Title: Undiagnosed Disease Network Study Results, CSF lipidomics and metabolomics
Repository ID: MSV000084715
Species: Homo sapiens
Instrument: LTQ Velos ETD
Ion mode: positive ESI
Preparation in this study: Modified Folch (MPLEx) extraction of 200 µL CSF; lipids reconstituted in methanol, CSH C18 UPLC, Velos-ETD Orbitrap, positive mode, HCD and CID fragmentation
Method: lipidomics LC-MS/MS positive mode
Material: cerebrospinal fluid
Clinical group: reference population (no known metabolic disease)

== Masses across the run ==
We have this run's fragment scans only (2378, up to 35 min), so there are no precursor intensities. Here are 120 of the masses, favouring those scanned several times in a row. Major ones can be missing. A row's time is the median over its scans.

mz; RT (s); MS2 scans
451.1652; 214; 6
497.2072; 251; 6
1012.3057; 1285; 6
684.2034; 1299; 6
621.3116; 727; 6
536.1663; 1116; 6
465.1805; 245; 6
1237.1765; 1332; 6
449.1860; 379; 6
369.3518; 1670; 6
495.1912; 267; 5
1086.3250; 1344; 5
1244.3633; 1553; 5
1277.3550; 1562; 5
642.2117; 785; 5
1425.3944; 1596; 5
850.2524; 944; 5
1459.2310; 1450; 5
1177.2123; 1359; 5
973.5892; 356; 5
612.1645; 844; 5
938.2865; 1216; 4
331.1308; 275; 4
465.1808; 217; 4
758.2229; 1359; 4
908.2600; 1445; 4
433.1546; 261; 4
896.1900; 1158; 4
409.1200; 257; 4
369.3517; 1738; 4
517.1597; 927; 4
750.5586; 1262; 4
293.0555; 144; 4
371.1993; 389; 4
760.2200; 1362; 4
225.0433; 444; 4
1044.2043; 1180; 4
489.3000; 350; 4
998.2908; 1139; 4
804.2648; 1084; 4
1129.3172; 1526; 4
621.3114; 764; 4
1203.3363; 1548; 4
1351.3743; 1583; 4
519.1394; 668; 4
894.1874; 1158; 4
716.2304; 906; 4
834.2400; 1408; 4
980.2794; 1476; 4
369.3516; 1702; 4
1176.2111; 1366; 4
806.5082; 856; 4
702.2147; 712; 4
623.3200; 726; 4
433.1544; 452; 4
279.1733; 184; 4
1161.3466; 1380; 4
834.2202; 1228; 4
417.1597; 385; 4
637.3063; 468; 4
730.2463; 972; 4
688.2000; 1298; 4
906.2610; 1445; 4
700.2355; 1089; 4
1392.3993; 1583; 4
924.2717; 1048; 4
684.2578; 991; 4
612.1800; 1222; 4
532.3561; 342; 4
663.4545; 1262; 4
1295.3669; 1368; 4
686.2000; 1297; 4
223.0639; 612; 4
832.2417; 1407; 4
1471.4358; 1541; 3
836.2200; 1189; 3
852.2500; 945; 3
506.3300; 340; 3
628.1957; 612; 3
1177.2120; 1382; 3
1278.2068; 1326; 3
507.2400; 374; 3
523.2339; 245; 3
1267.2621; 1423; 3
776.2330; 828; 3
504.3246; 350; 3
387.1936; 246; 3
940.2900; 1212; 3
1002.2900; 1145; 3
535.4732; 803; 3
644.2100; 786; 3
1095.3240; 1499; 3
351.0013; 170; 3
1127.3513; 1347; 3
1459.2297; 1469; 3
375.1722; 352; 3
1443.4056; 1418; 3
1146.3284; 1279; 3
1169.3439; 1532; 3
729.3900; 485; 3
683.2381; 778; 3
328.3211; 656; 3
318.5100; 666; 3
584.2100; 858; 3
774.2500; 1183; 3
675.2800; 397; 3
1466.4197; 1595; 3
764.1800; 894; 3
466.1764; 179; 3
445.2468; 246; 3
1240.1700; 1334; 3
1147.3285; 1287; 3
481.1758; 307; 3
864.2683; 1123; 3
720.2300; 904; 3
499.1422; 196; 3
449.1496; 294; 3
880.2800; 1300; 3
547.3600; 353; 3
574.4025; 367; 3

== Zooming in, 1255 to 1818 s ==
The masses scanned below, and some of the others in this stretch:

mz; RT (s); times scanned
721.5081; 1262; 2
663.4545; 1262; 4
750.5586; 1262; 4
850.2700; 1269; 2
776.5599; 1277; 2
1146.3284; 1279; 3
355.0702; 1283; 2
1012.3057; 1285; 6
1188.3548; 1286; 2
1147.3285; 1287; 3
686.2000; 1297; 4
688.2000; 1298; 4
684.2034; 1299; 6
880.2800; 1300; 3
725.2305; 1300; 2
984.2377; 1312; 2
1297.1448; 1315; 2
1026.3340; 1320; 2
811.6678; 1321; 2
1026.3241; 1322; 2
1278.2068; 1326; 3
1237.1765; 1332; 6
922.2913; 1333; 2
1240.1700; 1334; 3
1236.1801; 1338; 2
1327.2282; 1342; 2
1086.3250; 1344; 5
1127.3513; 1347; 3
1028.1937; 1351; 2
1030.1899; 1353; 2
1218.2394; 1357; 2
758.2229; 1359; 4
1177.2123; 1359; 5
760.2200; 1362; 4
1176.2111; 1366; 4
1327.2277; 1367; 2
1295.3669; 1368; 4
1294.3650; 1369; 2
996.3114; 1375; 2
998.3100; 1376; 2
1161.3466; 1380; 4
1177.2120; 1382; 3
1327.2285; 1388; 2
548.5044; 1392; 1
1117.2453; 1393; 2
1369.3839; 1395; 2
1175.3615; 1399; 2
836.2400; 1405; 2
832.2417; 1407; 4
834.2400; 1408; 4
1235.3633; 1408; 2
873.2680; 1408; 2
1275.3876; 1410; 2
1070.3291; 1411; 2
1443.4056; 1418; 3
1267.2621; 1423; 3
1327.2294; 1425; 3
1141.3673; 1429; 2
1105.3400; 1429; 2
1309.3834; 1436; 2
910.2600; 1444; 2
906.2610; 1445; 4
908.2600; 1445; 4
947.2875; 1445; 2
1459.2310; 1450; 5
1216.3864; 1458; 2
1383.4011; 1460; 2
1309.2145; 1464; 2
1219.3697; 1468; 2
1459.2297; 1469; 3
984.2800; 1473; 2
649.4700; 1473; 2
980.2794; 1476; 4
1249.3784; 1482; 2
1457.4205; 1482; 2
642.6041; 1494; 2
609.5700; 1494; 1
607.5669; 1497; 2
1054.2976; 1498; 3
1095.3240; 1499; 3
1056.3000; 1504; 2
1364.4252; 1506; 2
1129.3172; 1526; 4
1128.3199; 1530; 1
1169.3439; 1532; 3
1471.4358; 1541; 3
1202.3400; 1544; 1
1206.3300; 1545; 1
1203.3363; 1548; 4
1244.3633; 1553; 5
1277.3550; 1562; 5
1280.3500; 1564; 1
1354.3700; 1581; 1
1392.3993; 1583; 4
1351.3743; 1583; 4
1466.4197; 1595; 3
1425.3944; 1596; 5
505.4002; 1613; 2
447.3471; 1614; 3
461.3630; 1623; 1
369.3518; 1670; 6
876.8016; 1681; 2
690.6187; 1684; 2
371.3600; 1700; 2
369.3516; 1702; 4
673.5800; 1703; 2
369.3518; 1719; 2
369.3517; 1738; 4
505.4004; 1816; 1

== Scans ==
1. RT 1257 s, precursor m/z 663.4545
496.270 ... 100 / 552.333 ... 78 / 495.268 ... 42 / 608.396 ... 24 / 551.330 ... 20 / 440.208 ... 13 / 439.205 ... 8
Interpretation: [M+H]+ of C42H63O4P; best candidate, uncertain: Tris(2,4-di-tert-butylphenyl)phosphate, CC(C)(C)c1ccc(OP(=O)(Oc2ccc(C(C)(C)C)cc2C(C)(C)C)Oc2ccc(C(C)(C)C)cc2C(C)(C)C)c(C(C)(C)C)c1.

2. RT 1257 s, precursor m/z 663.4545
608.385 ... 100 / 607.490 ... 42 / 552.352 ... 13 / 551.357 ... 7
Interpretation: Composition C42H64O4P+; not identified further. A better scan would help confirm this. Much of the strong signal is not assigned to this ion.

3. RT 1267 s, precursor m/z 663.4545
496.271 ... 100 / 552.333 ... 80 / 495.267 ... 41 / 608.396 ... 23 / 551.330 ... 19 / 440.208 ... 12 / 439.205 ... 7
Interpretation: [M+H]+ of C42H63O4P; best candidate, uncertain: Tris(2,4-di-tert-butylphenyl)phosphate, CC(C)(C)c1ccc(OP(=O)(Oc2ccc(C(C)(C)C)cc2C(C)(C)C)Oc2ccc(C(C)(C)C)cc2C(C)(C)C)c(C(C)(C)C)c1.

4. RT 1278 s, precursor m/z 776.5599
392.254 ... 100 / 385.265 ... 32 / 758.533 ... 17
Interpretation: Tentative composition C45H79NO7P+. A better scan would help confirm this.

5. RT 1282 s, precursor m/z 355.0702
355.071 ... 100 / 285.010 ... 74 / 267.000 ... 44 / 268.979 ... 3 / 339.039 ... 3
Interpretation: Reads as siloxane background ion. Confidence 0.95.

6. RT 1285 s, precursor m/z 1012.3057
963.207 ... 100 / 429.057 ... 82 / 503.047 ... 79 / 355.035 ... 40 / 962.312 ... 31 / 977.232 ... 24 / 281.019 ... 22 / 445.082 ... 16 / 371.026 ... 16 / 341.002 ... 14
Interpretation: Reads as siloxane background ion. A better scan would help confirm this. Confidence 0.93.

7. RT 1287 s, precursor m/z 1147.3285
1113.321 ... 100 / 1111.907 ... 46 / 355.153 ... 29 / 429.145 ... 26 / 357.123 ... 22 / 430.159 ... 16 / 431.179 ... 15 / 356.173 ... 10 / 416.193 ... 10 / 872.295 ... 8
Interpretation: Tentative composition C54H60NaO26+.

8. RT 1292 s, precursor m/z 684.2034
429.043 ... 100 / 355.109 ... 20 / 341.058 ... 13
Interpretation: Reads as siloxane background ion. A better scan would help confirm this. Confidence 0.93.

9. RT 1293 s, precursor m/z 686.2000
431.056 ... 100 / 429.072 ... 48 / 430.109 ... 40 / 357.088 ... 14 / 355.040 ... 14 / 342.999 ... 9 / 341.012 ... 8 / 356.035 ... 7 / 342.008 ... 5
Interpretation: Reads as siloxane background ion. A better scan would help confirm this. Confidence 0.93.

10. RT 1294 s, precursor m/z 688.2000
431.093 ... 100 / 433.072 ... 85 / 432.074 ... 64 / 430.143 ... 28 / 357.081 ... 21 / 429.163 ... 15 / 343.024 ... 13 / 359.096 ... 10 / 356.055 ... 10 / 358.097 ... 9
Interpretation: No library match. Formula candidates: C29H39NO16P+, score 0.11.

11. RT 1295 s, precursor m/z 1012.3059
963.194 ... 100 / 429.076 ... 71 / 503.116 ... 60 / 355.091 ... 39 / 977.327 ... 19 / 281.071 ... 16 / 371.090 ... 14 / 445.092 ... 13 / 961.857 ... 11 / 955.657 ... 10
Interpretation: Reads as siloxane background ion. A better scan would help confirm this. Confidence 0.93.

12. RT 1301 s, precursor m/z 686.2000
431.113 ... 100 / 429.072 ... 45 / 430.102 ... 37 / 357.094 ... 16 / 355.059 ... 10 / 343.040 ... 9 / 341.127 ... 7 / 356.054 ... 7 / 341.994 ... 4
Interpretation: Reads as siloxane background ion. A better scan would help confirm this. Confidence 0.93.

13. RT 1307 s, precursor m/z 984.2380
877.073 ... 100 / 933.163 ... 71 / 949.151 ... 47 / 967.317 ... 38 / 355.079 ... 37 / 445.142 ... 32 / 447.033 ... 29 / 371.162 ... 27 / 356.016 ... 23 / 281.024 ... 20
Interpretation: Reads as siloxane background ion. A better scan would help confirm this. Confidence 0.93.

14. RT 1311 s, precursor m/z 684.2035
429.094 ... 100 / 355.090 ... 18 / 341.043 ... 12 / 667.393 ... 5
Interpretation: Reads as siloxane background ion. A better scan would help confirm this. Confidence 0.93.

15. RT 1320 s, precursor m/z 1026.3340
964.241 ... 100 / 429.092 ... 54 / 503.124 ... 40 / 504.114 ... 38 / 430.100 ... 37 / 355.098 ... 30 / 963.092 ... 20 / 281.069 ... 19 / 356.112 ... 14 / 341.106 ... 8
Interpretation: Reads as siloxane background ion. A better scan would help confirm this. Confidence 0.93.

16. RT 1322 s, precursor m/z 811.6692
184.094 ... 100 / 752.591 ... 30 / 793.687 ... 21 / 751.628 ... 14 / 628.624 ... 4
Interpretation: Tentative composition C47H92N2O6P+. A better scan would help confirm this.

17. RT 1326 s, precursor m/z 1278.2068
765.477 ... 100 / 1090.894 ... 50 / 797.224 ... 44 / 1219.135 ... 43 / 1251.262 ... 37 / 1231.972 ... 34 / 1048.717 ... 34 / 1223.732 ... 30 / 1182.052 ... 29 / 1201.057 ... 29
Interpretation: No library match. Formula: undetermined. Losses from the precursor: C3H9N to 1219.135.

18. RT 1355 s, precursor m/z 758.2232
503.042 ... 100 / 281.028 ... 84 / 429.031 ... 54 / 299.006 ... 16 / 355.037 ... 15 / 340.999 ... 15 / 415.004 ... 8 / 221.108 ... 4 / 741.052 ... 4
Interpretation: Reads as siloxane background ion. A better scan would help confirm this. Confidence 0.93.

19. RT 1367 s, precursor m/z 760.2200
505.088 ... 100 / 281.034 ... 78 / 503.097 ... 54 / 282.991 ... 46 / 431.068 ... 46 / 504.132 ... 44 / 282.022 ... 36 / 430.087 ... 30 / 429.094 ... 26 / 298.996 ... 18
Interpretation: Reads as siloxane background ion. A better scan would help confirm this. Confidence 0.93.

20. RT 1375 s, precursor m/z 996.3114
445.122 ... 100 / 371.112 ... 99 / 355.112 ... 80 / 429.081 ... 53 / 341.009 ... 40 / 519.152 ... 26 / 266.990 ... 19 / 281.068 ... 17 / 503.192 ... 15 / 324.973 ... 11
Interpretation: Reads as siloxane background ion. A better scan would help confirm this. Confidence 0.93.

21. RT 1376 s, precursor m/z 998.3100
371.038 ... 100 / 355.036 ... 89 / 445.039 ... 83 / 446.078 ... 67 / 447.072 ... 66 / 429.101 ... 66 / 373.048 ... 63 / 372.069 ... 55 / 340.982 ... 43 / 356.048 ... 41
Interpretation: Reads as siloxane background ion. A better scan would help confirm this. Confidence 0.93.

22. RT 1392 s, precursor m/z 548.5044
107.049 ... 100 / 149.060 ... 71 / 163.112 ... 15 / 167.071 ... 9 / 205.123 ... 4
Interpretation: Likely Irganox 1076, CCCCCCCCCCCCCCCCCCOC(=O)CCc1cc(C(C)(C)C)c(O)c(C(C)(C)C)c1 or a close isomer (C35H62O3, [M+NH4]+). Confidence 0.82.
Peak formulas, by exact mass: m/z 205.123 C13H17O2+ | m/z 167.071 C9H11O3+ | m/z 163.112 C11H15O+ | m/z 149.060 C9H9O2+ | m/z 107.049 C7H7O+

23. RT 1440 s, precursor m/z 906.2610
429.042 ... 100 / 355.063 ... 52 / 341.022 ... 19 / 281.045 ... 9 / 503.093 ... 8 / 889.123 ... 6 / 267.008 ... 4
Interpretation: Reads as siloxane background ion. A better scan would help confirm this. Confidence 0.93.

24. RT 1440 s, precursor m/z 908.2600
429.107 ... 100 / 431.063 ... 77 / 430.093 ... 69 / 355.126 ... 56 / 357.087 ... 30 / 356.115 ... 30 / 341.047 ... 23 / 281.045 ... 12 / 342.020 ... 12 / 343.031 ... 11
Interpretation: Reads as siloxane background ion. A better scan would help confirm this. Confidence 0.93.

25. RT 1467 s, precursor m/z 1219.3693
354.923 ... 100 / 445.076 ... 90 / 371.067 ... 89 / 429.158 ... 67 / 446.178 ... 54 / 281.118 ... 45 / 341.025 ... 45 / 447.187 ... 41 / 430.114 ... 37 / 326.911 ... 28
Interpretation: Tentative composition C54H68NaO30+. Confidence 0.63.
Peak formulas, by exact mass: m/z 447.187 C20H31O11+ | m/z 430.114 C18H22O12+• | m/z 429.158 C14H30NaO13+ | m/z 281.118 C18H17O3+

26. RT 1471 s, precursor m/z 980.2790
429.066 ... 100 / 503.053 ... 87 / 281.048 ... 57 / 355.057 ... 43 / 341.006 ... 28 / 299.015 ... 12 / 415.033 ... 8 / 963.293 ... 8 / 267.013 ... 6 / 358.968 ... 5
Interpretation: Reads as siloxane background ion. A better scan would help confirm this. Confidence 0.93.

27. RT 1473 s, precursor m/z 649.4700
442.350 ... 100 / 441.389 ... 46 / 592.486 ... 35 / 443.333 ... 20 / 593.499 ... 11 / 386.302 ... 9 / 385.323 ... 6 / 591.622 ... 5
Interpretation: Tentative composition C42H64O3P+. The selected precursor is its M+2 isotope peak.

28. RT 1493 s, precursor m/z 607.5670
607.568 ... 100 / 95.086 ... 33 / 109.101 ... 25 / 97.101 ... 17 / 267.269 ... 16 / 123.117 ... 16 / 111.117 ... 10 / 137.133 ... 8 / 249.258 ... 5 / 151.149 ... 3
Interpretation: Composition C39H75O4+; not identified further. Confidence 1.00. Likely class: Glycerolipids.
Peak formulas, by exact mass: m/z 607.568 C39H75O4+ (precursor) | m/z 267.269 C18H35O+ | m/z 249.258 C18H33+ | m/z 151.149 C11H19+ | m/z 137.133 C10H17+ | m/z 123.117 C9H15+ | m/z 111.117 C8H15+ | m/z 109.101 C8H13+ | m/z 97.101 C7H13+ | m/z 95.086 C7H11+

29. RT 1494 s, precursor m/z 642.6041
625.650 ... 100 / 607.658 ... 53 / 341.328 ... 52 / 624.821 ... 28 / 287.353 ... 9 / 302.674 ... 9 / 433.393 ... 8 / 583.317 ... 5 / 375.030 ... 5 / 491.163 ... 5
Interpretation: Tentative composition C39H80NO5+.

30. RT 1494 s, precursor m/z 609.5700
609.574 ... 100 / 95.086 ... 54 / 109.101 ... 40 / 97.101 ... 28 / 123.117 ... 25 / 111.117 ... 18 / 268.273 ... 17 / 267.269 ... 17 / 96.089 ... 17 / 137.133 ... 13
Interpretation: Tentative composition C39H75O4+. The selected precursor is its M+2 isotope peak. Confidence 0.58.

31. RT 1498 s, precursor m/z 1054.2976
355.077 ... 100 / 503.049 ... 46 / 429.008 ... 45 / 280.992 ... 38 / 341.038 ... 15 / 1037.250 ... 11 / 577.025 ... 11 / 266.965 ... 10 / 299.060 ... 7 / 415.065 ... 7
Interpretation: Reads as siloxane background ion. A better scan would help confirm this. Confidence 0.93.

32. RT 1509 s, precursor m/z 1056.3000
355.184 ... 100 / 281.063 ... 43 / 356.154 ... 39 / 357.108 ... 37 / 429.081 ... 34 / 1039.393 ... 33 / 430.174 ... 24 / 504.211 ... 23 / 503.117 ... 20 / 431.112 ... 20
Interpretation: Reads as siloxane background ion. A better scan would help confirm this. Confidence 0.93.

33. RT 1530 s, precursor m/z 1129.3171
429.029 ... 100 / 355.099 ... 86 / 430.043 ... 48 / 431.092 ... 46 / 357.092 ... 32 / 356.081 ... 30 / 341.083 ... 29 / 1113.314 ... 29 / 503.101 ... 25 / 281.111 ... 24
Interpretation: Reads as siloxane background ion. A better scan would help confirm this. Confidence 0.93.

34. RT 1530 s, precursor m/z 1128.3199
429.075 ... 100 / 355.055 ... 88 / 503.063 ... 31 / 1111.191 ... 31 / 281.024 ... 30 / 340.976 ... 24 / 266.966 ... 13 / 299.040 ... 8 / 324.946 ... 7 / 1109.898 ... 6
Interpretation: Reads as siloxane background ion. A better scan would help confirm this. Confidence 0.92.

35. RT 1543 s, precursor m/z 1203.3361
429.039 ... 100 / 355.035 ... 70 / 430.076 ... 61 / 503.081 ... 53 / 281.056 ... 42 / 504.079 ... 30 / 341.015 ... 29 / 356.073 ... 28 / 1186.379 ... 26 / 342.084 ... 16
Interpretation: Reads as siloxane background ion. A better scan would help confirm this. Confidence 0.93.

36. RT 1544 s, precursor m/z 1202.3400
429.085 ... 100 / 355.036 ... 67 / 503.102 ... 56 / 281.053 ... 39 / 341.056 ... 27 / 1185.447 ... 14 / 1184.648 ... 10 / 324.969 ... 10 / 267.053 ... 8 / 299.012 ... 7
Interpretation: Reads as siloxane background ion. A better scan would help confirm this. Confidence 0.93.

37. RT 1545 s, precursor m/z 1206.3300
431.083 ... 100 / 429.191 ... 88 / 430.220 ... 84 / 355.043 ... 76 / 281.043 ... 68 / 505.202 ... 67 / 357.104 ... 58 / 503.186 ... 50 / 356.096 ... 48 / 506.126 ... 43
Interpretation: Reads as siloxane background ion. A better scan would help confirm this. Confidence 0.93.

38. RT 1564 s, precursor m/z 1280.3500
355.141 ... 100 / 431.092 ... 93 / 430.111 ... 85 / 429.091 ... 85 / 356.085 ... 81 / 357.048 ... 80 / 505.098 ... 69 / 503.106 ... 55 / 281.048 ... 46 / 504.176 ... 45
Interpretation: Reads as siloxane background ion. A better scan would help confirm this. Confidence 0.93.

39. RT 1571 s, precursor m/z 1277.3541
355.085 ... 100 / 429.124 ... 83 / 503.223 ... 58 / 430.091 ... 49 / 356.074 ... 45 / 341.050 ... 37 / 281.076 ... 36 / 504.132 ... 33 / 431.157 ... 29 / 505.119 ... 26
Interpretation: Reads as siloxane background ion. A better scan would help confirm this. Confidence 0.93.

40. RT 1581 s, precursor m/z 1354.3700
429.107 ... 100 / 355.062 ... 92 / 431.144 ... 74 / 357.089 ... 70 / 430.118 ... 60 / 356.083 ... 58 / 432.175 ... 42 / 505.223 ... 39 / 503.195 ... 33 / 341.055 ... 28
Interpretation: Reads as siloxane background ion. A better scan would help confirm this. Confidence 0.93.

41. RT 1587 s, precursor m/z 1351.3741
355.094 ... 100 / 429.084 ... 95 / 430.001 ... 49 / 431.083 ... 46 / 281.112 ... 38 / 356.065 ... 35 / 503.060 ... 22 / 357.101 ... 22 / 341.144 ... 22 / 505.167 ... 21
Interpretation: Reads as siloxane background ion. A better scan would help confirm this. Confidence 0.93.

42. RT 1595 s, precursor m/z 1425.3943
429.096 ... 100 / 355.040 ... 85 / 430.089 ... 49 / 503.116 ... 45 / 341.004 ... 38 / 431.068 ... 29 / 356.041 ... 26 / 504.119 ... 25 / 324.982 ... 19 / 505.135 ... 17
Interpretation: Reads as siloxane background ion. A better scan would help confirm this. Confidence 0.93.

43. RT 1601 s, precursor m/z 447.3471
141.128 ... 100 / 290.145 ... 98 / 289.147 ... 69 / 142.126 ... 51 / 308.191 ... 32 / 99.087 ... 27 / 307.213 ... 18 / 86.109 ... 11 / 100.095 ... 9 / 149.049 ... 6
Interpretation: Tentative composition C28H47O4+. Much of the strong signal is not assigned to this ion.

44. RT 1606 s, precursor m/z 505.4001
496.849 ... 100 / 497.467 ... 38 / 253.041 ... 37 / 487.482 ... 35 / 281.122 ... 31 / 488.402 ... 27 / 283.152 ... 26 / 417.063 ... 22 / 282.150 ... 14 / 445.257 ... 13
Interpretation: Tentative composition C30H53N2O4+. A better scan would help confirm this. Much of the strong signal is not assigned to this ion.

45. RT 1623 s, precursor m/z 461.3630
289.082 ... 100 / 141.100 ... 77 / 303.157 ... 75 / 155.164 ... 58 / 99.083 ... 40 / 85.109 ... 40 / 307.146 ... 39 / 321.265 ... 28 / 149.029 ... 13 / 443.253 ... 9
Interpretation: Tentative composition C29H49O4+. A better scan would help confirm this. Much of the strong signal is not assigned to this ion.

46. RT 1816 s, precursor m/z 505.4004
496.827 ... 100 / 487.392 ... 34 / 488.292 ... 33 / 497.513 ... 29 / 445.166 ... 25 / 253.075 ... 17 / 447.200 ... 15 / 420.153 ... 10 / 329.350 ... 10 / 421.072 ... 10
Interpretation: Tentative composition C30H53N2O4+.

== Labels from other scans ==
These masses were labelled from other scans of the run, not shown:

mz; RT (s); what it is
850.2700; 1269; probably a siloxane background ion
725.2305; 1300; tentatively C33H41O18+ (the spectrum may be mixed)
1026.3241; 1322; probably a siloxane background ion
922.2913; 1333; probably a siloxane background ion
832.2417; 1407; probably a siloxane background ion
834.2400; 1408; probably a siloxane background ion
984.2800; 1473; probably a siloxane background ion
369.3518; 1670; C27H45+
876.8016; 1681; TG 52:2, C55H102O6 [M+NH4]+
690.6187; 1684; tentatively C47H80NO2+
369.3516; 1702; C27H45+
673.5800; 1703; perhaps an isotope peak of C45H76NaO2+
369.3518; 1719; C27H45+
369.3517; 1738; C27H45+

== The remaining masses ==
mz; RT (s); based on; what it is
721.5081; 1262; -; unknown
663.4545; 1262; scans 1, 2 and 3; tentatively Tris(2,4-di-tert-butylphenyl)phosphate, C42H63O4P [M+H]+, usually a lab contaminant
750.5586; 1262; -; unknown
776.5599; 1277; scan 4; tentatively C45H79NO7P+
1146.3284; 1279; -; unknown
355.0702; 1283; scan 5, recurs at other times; probably a siloxane background ion (perhaps background, or a peak's tail)
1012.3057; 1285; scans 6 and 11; probably a siloxane background ion
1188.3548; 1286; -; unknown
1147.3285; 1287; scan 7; tentatively C54H60NaO26+
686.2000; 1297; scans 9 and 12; probably a siloxane background ion
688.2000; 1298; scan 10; unknown
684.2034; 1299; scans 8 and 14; probably a siloxane background ion
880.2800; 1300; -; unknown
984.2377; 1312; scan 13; probably a siloxane background ion
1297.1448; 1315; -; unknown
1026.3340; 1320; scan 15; probably a siloxane background ion
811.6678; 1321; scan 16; tentatively C47H92N2O6P+
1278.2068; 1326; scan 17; unknown
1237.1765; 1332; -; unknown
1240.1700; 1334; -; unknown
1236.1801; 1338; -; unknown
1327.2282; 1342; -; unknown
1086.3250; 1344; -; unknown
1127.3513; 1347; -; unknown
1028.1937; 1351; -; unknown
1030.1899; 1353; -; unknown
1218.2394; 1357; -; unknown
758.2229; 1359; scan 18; probably a siloxane background ion
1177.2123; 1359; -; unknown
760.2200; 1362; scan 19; probably a siloxane background ion
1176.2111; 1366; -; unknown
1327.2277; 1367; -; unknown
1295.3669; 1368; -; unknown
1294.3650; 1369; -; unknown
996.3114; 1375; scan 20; probably a siloxane background ion
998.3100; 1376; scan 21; probably a siloxane background ion
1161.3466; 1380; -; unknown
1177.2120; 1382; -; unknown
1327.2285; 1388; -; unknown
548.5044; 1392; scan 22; likely Irganox 1076 or an isomer, C35H62O3 [M+NH4]+, usually a lab contaminant
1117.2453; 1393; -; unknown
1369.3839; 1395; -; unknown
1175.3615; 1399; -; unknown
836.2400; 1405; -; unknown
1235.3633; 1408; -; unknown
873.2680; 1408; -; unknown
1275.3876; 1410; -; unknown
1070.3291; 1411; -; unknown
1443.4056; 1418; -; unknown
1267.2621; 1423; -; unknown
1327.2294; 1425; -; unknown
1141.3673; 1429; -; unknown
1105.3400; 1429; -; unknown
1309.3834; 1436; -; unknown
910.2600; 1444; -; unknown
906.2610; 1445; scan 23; probably a siloxane background ion
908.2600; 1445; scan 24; probably a siloxane background ion
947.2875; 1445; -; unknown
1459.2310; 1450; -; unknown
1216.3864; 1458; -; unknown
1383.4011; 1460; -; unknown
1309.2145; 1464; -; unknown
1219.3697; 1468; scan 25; tentatively C54H68NaO30+
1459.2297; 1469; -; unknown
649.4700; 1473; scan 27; perhaps an isotope peak of C42H64O3P+
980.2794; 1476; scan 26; probably a siloxane background ion
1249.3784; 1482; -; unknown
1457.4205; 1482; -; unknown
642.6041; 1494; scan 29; tentatively C39H80NO5+
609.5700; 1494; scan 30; perhaps an isotope peak of C39H75O4+
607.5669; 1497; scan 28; C39H75O4+
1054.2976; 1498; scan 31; probably a siloxane background ion
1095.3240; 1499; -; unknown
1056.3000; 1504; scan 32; probably a siloxane background ion
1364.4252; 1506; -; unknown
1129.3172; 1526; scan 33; probably a siloxane background ion
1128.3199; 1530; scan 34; probably a siloxane background ion
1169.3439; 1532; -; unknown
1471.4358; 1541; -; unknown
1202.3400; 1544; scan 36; probably a siloxane background ion
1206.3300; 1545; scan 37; probably a siloxane background ion
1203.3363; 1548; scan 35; probably a siloxane background ion
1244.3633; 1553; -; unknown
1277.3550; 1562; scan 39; probably a siloxane background ion
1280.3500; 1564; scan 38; probably a siloxane background ion
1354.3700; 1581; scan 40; probably a siloxane background ion
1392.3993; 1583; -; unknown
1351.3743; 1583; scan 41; probably a siloxane background ion
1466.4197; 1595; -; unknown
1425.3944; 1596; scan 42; probably a siloxane background ion
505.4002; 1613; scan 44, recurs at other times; tentatively C30H53N2O4+ (the spectrum may be mixed) (perhaps background, or a peak's tail)
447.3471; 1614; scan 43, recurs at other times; tentatively C28H47O4+ (the spectrum may be mixed) (perhaps background, or a peak's tail)
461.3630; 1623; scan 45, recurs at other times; tentatively C29H49O4+ (the spectrum may be mixed) (perhaps background, or a peak's tail)
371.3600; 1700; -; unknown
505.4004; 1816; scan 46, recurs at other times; tentatively C30H53N2O4+ (perhaps background, or a peak's tail)